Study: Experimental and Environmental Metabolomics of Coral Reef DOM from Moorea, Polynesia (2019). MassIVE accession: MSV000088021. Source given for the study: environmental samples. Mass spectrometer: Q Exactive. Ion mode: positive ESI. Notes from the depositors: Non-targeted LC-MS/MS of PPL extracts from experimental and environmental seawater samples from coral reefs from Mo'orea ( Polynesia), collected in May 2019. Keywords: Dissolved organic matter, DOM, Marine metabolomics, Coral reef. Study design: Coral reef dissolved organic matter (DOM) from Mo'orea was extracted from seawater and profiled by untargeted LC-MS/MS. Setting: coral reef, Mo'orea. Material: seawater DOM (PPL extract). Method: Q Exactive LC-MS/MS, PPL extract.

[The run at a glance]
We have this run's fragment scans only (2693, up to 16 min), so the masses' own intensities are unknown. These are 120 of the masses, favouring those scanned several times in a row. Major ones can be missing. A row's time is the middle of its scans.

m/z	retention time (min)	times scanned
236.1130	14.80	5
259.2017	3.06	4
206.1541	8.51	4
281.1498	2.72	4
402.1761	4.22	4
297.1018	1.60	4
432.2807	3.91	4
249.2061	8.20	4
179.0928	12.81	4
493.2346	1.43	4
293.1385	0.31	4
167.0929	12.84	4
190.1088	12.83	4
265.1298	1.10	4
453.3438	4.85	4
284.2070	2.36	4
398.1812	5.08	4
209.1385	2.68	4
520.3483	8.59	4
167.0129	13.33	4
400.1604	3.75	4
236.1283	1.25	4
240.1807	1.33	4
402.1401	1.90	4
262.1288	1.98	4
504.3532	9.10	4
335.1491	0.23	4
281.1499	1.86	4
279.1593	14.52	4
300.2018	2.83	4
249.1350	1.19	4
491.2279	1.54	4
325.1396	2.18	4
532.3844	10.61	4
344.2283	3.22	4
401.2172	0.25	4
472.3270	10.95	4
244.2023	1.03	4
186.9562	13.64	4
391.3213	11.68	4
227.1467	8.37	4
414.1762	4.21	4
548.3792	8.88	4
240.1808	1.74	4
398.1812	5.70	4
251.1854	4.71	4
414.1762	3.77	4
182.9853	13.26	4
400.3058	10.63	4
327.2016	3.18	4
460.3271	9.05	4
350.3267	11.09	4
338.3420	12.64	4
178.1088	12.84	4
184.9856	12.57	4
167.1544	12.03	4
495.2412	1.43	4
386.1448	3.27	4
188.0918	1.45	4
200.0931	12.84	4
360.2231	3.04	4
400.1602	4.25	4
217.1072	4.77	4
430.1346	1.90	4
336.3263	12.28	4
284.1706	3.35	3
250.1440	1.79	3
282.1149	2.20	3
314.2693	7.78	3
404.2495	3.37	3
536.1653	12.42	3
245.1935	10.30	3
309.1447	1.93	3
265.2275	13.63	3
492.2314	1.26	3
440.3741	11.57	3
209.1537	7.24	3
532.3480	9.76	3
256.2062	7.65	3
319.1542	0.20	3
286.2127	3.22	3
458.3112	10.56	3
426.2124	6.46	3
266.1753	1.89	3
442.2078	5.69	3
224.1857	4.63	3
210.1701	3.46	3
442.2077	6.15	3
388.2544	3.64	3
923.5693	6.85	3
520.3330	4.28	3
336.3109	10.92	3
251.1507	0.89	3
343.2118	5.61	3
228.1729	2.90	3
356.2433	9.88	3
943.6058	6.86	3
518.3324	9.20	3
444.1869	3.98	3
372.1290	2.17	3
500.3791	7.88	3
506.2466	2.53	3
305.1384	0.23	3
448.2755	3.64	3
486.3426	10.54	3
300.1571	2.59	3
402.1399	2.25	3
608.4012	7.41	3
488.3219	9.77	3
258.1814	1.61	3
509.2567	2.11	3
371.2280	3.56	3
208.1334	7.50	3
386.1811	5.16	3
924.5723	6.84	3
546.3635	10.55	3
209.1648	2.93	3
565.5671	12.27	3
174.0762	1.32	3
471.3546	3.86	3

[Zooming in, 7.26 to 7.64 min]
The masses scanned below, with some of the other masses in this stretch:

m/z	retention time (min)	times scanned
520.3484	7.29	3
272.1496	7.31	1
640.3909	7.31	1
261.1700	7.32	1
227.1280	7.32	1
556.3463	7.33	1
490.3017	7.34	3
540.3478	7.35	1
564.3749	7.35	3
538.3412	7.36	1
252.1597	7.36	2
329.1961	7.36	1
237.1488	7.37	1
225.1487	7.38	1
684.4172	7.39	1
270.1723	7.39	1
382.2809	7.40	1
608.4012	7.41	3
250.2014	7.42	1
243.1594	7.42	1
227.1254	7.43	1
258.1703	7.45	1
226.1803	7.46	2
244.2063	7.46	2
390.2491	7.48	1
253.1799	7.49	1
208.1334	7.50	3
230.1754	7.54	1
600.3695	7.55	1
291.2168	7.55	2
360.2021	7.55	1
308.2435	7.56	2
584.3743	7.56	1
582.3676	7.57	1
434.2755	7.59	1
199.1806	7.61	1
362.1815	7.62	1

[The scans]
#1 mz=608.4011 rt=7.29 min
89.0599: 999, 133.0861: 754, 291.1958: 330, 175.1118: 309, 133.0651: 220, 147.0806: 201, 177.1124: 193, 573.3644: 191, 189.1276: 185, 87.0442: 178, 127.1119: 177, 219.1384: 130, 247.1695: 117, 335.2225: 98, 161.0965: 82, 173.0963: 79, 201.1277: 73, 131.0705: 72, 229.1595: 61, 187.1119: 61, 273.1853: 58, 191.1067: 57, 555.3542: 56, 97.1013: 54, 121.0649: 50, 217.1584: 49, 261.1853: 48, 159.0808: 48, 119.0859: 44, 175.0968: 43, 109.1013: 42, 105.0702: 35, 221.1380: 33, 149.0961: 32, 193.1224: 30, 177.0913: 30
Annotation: Precursor loses H2O + NH3 to 573.3644. Tentative formulas, best first: C30H58NO11+ 0.51. The first would be C30H54O11 as [M+NH4]+. If C30H58NO11+: assigned product ions: 573.3644 C30H53O10+, 555.3542 C30H51O9+, 291.1958 C18H27O3+, 273.1853 C18H25O2+, 261.1853 C17H25O2+, 247.1695 C16H23O2+, 229.1595 C16H21O+, 219.1384 C14H19O2+, 217.1584 C15H21O+, 201.1277 C14H17O+, 191.1067 C12H15O2+, 189.1276 C13H17O+, 187.1119 C13H15O+, 177.1124 C8H17O4+, 175.1118 C12H15O+, 175.0968 C8H15O4+, 173.0963 C12H13O+, 161.0965 C11H13O+, 159.0808 C11H11O+, 147.0806 C10H11O+, 133.0861 C6H13O3+, 133.0651 C9H9O+, 131.0705 C6H11O3+, 127.1119 C8H15O+, 121.0649 C8H9O+, 119.0859 C9H11+, 109.1013 C8H13+, 97.1013 C7H13+, 89.0599 C4H9O2+, 87.0442 C4H7O2+.

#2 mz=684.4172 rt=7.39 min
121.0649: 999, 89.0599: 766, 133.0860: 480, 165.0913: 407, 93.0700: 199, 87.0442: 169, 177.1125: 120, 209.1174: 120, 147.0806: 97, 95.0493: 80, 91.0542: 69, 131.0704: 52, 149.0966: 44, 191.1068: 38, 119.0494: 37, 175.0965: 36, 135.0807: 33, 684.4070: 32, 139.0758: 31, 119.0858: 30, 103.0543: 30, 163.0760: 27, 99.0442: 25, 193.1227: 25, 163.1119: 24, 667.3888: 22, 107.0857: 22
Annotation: Tentatively OCCOCCOCCOCCOCCOCCOCCOCCOCCOCCOCCOCCOCCOc1ccccc1 (C32H58O14, [M+NH4]+). Likely class: Phenol ethers.
Candidates for C32H58O14 [M+NH4]+, with the chance of each: OCCOCCOCCOCCOCCOCCOCCOCCOCCOCCOCCOCCOCCOc1ccccc1 (0.61) | none of these (0.39)
Assigned peaks: 209.1174 C12H17O3+ | 177.1125 C8H17O4+ | 165.0913 C10H13O2+ | 149.0966 C10H13O+ | 147.0806 C10H11O+ | 133.0860 C6H13O3+ | 131.0704 C6H11O3+ | 121.0649 C8H9O+ | 95.0493 C6H7O+ | 93.0700 C7H9+ | 91.0542 C7H7+ | 89.0599 C4H9O2+ | 87.0442 C4H7O2+

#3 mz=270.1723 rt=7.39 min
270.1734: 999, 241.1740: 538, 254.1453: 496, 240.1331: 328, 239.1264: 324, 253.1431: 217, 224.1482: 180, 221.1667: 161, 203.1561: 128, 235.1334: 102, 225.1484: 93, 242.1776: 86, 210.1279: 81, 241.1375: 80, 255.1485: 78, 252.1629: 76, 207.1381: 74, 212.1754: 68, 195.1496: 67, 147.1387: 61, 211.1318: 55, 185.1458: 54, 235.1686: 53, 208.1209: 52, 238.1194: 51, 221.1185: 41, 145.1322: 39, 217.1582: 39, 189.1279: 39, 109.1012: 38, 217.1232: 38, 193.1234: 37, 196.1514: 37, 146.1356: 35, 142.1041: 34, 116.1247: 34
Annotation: Precursor loses H2O to 252.1629. Fragments with one fitting formula: 147.1387 C8H19O2+, 109.1012 C8H13+.

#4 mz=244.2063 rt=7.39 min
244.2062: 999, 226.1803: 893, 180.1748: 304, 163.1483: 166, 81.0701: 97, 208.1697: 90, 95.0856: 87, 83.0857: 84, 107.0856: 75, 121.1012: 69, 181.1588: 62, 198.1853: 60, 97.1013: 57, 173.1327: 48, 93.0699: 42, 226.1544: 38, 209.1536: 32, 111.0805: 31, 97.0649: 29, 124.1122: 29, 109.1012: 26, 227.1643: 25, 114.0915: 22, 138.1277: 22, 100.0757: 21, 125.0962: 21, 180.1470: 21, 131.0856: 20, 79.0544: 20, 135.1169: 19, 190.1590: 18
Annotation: The ion is C17H26N+. This scan alone may not settle the call.

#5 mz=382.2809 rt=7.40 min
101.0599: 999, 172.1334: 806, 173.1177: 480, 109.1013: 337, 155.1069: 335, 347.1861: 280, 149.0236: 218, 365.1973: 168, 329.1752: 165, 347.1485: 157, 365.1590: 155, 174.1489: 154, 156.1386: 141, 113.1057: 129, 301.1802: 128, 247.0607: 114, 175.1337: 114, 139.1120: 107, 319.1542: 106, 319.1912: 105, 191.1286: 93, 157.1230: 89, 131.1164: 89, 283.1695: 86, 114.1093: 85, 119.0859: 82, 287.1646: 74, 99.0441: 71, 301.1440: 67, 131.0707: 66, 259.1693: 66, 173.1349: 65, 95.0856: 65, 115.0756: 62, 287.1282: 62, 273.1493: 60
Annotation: Tentative composition C18H40NO7+. The call may need more than this one scan.
Assigned peaks: 191.1286 C9H19O4+ | 175.1337 C9H19O3+ | 174.1489 C9H20NO2+ | 173.1177 C9H17O3+ | 172.1334 C9H18NO2+ | 157.1230 C9H17O2+ | 156.1386 C9H18NO+ | 155.1069 C9H15O2+ | 139.1120 C9H15O+ | 131.0707 C6H11O3+ | 119.0859 C9H11+ | 115.0756 C6H11O2+ | 109.1013 C8H13+ | 101.0599 C5H9O2+ | 99.0441 C5H7O2+ | 95.0856 C7H11+

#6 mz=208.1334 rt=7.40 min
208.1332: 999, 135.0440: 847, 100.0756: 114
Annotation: The ion is C12H18NO2+. Likely class: Benzene and substituted derivatives.
Assigned peaks: 208.1332 C12H18NO2+ (precursor) | 135.0440 C8H7O2+ loss of C4H11N | 100.0756 C5H10NO+

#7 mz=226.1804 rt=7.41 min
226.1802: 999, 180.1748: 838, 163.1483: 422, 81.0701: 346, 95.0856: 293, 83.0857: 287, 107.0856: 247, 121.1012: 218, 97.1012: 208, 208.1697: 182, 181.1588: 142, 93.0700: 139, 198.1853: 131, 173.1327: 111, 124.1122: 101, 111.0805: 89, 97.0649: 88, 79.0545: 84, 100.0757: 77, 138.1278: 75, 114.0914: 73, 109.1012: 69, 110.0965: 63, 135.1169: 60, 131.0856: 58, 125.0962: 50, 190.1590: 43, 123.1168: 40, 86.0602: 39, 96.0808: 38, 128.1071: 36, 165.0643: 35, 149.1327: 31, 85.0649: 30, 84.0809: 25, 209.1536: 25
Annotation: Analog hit: Brassylic acid | O=C(O)CCCCCCCCCCCC(=O)O | [M+H-H2O]+ | delta -0.9840 | +HN -O. Ion formula C13H24NO2+. Suggests O replaced by NH (such as acid to amide). Treat the relationship as a lead only.
Assigned peaks: 226.1802 C13H24NO2+ (precursor) | 209.1536 C13H21O2+ loss of NH3 | 208.1697 C13H22NO+ loss of H2O | 190.1590 C13H20N+ loss of 2 H2O | 181.1588 C12H21O+ loss of CH3NO | 180.1748 C12H22N+ loss of CH2O2 | 173.1327 C13H17+ loss of 2 H2O + NH3 | 163.1483 C12H19+ loss of CH5NO2 | 149.1327 C11H17+ loss of C2H7NO2 | 138.1278 C9H16N+ loss of C4H8O2 | 135.1169 C10H15+ loss of C3H9NO2 | 131.0856 C10H11+ | 128.1071 C7H14NO+ loss of C6H10O | 125.0962 C8H13O+ | 124.1122 C8H14N+ | 123.1168 C9H15+ | 121.1012 C9H13+ | 114.0914 C6H12NO+ | 111.0805 C7H11O+ | 110.0965 C7H12N+ | 109.1012 C8H13+ | 107.0856 C8H11+ | 100.0757 C5H10NO+ | 97.1012 C7H13+ | 97.0649 C6H9O+ | 96.0808 C6H10N+ | 95.0856 C7H11+ | 93.0700 C7H9+ | 85.0649 C5H9O+ | 84.0809 C5H10N+ | 83.0857 C6H11+ | 81.0701 C6H9+ | 79.0545 C6H7+

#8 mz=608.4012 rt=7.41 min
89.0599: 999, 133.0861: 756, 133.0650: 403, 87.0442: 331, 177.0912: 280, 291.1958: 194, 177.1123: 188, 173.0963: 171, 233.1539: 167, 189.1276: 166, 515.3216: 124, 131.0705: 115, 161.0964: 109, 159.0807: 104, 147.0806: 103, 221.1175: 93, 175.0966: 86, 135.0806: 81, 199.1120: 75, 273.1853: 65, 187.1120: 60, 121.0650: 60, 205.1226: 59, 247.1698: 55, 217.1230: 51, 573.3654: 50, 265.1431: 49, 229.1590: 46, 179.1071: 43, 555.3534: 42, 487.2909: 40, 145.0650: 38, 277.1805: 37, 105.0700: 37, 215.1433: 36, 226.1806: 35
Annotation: Tentative formulas, best first: C30H58NO11+ 0.51. The first would be C30H54O11 as [M+NH4]+. If C30H58NO11+: assigned ions: 573.3654 C30H53O10+, 555.3534 C30H51O9+, 515.3216 C27H47O9+, 291.1958 C18H27O3+, 273.1853 C18H25O2+, 265.1431 C15H21O4+, 247.1698 C16H23O2+, 233.1539 C15H21O2+, 229.1590 C16H21O+, 221.1175 C13H17O3+, 217.1230 C14H17O2+, 205.1226 C13H17O2+, 199.1120 C14H15O+, 189.1276 C13H17O+, 187.1120 C13H15O+, 179.1071 C11H15O2+, 177.1123 C8H17O4+, 177.0912 C11H13O2+, 175.0966 C8H15O4+, 173.0963 C12H13O+, 161.0964 C11H13O+, 159.0807 C11H11O+, 147.0806 C10H11O+, 135.0806 C9H11O+, 133.0861 C6H13O3+, 133.0650 C9H9O+, 131.0705 C6H11O3+, 121.0650 C8H9O+, 89.0599 C4H9O2+, 87.0442 C4H7O2+.

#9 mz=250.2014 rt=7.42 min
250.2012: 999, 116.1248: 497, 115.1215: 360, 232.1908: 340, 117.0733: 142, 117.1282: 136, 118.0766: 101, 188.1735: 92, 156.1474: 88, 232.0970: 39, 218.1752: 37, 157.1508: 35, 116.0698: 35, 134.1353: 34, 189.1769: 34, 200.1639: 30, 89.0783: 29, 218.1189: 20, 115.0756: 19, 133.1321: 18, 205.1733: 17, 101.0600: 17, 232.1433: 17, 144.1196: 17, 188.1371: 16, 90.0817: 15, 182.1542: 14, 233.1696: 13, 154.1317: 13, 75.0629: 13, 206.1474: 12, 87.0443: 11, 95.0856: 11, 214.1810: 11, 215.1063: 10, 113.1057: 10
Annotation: Tentative composition C12H28NO4+. This ion alone may not settle the call.

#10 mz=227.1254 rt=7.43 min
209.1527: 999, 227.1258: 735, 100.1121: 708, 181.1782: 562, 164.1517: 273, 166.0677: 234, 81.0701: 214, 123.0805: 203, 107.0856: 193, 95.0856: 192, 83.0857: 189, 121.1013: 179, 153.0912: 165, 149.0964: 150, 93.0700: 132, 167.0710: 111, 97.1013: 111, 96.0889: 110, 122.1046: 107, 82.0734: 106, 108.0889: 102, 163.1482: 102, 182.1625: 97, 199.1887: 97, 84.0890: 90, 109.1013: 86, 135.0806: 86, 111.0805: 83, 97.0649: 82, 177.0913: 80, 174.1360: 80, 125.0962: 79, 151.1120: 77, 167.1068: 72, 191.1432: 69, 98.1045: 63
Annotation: C10H20NaO4+; most likely C10H20O4 as [M+Na]+. No structure assigned. Some main peaks are unassigned, so the spectrum may be mixed.

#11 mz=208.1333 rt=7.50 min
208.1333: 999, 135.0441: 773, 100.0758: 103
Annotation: The ion is C12H18NO2+. Likely class: Benzene and substituted derivatives.
Assigned peaks: 208.1333 C12H18NO2+ (precursor) | 135.0441 C8H7O2+ loss of C4H11N | 100.0758 C5H10NO+

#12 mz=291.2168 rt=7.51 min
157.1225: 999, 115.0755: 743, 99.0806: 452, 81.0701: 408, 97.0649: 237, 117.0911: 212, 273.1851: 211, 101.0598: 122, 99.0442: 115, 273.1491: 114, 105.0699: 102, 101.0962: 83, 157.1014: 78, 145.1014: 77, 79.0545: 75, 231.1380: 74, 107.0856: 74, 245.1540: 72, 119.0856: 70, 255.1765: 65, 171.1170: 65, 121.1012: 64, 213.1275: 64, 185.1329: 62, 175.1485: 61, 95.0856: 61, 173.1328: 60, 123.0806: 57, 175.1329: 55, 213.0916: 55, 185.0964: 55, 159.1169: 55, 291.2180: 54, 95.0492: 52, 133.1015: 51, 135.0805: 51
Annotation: C15H31O5+; most likely C15H30O5 as [M+H]+. No structure assigned.
Assigned peaks: 291.2180 C15H31O5+ (precursor) | 175.1485 C13H19+ | 175.1329 C9H19O3+ | 173.1328 C13H17+ | 159.1169 C12H15+ | 157.1225 C9H17O2+ | 157.1014 C12H13+ | 145.1014 C11H13+ | 135.0805 C9H11O+ | 133.1015 C10H13+ | 123.0806 C8H11O+ | 121.1012 C9H13+ | 119.0856 C9H11+ | 117.0911 C6H13O2+ | 115.0755 C6H11O2+ | 107.0856 C8H11+ | 105.0699 C8H9+ | 101.0962 C6H13O+ | 101.0598 C5H9O2+ | 99.0806 C6H11O+ | 99.0442 C5H7O2+ | 97.0649 C6H9O+ | 95.0856 C7H11+ | 95.0492 C6H7O+ | 81.0701 C6H9+ | 79.0545 C6H7+

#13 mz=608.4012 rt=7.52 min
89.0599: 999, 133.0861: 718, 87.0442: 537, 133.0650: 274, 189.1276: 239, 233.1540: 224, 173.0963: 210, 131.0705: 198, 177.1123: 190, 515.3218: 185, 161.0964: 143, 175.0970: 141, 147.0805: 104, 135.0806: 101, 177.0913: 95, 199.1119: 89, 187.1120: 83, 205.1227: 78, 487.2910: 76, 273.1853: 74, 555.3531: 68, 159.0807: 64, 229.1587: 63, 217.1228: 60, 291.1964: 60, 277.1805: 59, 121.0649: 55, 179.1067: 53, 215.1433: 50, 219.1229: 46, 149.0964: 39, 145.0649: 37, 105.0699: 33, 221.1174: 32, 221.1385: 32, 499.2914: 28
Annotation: Fragments with one fitting formula: 135.0806 C9H11O+, 133.0861 C6H13O3+, 131.0705 C6H11O3+, 121.0649 C8H9O+, 89.0599 C4H9O2+, 87.0442 C4H7O2+. Commonly read as 133.0861 (polyethylene glycol unit), 89.0599 (polyethylene glycol unit), though other structures fit. Tentative formulas, best first: C30H58NO11+ 0.48.

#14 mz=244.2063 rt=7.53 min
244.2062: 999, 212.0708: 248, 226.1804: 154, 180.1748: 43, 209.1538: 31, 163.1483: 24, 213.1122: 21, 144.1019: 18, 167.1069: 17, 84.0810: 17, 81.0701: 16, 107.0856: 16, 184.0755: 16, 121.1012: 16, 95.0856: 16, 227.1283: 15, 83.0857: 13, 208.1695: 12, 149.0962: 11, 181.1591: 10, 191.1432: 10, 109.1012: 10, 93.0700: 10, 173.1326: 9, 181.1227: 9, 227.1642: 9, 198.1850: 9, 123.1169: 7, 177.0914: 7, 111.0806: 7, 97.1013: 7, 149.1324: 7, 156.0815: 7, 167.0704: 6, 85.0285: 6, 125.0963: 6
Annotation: Fragments with one fitting formula: 163.1483 C12H19+, 121.1012 C9H13+, 107.0856 C8H11+, 95.0856 C7H11+, 84.0810 C5H10N+, 83.0857 C6H11+, 81.0701 C6H9+.

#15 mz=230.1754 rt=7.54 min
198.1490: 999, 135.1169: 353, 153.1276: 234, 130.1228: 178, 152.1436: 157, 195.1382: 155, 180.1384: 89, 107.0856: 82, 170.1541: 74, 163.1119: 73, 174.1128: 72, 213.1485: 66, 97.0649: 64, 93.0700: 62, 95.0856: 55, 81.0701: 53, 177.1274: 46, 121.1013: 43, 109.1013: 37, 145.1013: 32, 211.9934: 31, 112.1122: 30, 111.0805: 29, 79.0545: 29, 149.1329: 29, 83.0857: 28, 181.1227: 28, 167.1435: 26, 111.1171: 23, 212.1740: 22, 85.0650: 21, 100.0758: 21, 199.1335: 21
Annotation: The ion is C12H24NO3+. Likely class: Fatty Acyls.
Assigned peaks: 213.1485 C12H21O3+ loss of NH3 | 198.1490 C11H20NO2+ loss of CH4O | 195.1382 C12H19O2+ loss of H2O + NH3 | 180.1384 C11H18NO+ | 177.1274 C12H17O+ loss of 2 H2O + NH3 | 174.1128 C8H16NO3+ loss of C4H8 | 170.1541 C10H20NO+ loss of C2H4O2 | 163.1119 C11H15O+ | 153.1276 C10H17O+ loss of C2H7NO2 | 152.1436 C10H18N+ loss of C2H6O3 | 135.1169 C10H15+ | 130.1228 C7H16NO+ | 121.1013 C9H13+ | 107.0856 C8H11+ | 97.0649 C6H9O+ | 95.0856 C7H11+ | 93.0700 C7H9+ | 81.0701 C6H9+

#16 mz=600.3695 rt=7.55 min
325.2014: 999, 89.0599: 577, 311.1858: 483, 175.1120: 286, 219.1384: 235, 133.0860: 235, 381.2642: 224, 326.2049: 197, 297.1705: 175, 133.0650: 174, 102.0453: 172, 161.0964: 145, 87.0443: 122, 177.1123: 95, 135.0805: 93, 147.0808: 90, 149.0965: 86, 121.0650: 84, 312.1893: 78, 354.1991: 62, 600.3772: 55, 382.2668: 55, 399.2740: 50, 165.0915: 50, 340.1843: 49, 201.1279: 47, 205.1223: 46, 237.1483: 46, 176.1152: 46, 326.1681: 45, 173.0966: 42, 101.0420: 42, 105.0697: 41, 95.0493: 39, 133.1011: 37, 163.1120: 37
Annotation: Fragments with one fitting formula: 149.0965 C10H13O+, 135.0805 C9H11O+, 133.0860 C6H13O3+, 121.0650 C8H9O+, 89.0599 C4H9O2+, 87.0443 C4H7O2+. Commonly read as 133.0860 (polyethylene glycol unit), 89.0599 (polyethylene glycol unit), though other structures fit.

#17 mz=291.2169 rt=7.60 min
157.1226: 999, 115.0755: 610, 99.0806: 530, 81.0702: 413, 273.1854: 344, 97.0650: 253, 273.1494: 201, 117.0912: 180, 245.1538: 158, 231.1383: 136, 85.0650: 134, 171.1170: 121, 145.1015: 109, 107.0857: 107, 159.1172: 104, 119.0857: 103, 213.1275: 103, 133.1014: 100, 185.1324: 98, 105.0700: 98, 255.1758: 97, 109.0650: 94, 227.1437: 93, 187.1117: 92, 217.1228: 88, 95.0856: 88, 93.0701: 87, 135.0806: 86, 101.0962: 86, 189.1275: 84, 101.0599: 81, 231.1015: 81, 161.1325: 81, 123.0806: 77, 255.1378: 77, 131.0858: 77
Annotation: C15H31O5+; most likely C15H30O5 as [M+H]+. No structure assigned.
Assigned peaks: 189.1275 C13H17O+ | 161.1325 C12H17+ | 159.1172 C12H15+ | 157.1226 C9H17O2+ | 145.1015 C11H13+ | 135.0806 C9H11O+ | 133.1014 C10H13+ | 131.0858 C10H11+ | 123.0806 C8H11O+ | 119.0857 C9H11+ | 117.0912 C6H13O2+ | 115.0755 C6H11O2+ | 109.0650 C7H9O+ | 107.0857 C8H11+ | 105.0700 C8H9+ | 101.0962 C6H13O+ | 101.0599 C5H9O2+ | 99.0806 C6H11O+ | 97.0650 C6H9O+ | 95.0856 C7H11+ | 93.0701 C7H9+ | 85.0650 C5H9O+ | 81.0702 C6H9+

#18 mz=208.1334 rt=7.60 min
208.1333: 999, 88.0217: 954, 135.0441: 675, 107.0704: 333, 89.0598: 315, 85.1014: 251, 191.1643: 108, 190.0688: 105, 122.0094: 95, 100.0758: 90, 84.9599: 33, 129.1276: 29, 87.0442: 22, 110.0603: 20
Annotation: The ion is C12H18NO2+.

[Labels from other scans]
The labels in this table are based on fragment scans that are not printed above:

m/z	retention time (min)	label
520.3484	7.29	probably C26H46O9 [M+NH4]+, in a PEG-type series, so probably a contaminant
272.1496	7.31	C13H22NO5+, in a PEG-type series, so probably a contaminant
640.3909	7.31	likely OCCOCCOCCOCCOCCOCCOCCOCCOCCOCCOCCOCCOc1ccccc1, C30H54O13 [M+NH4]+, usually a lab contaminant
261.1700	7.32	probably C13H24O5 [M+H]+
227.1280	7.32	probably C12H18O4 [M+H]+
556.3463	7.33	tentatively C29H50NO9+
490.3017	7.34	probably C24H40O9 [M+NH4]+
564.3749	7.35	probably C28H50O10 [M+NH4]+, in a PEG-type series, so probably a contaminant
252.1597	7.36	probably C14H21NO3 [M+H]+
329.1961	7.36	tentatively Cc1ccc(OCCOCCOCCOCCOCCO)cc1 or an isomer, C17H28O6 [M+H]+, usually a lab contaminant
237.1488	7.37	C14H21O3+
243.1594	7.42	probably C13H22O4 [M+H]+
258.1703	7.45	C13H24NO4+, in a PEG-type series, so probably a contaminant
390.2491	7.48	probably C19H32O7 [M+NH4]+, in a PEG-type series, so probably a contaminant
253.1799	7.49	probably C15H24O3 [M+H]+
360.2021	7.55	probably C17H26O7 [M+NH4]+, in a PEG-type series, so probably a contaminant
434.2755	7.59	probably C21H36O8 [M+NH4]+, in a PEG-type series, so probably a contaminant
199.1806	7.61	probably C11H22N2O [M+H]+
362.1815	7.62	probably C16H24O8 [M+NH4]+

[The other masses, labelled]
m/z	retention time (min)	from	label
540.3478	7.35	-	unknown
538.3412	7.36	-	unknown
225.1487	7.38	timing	probably [M+H-H2O]+ of the molecule that gives 243.1594 (C13H22O4)
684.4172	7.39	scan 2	tentatively OCCOCCOCCOCCOCCOCCOCCOCCOCCOCCOCCOCCOCCOc1ccccc1, C32H58O14 [M+NH4]+, usually a lab contaminant
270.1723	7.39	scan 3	unknown
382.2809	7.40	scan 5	tentatively C18H40NO7+
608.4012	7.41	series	probably an ethoxylated polymer, in a series 44.026 Da apart in neutral mass
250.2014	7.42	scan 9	tentatively C12H28NO4+
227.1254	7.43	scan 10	probably C10H20O4 [M+Na]+ (the spectrum may be mixed)
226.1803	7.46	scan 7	C13H24NO2+
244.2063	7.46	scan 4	probably C17H26N+
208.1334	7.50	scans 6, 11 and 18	C12H18NO2+
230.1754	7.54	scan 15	C12H24NO3+
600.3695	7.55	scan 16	unknown
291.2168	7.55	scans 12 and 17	probably C15H30O5 [M+H]+
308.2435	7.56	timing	probably [M+NH4]+ of the molecule that gives 291.2168 (C15H30O5)
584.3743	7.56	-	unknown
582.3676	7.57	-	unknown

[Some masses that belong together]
- At 7.42 min, 2 masses probably come from one molecule, C13H22O4: 243.1594 [M+H]+ and 225.1487 [M+H-H2O]+.
- At 7.55 min, 2 masses probably come from one molecule, C15H30O5: 291.2168 [M+H]+ and 308.2435 [M+NH4]+.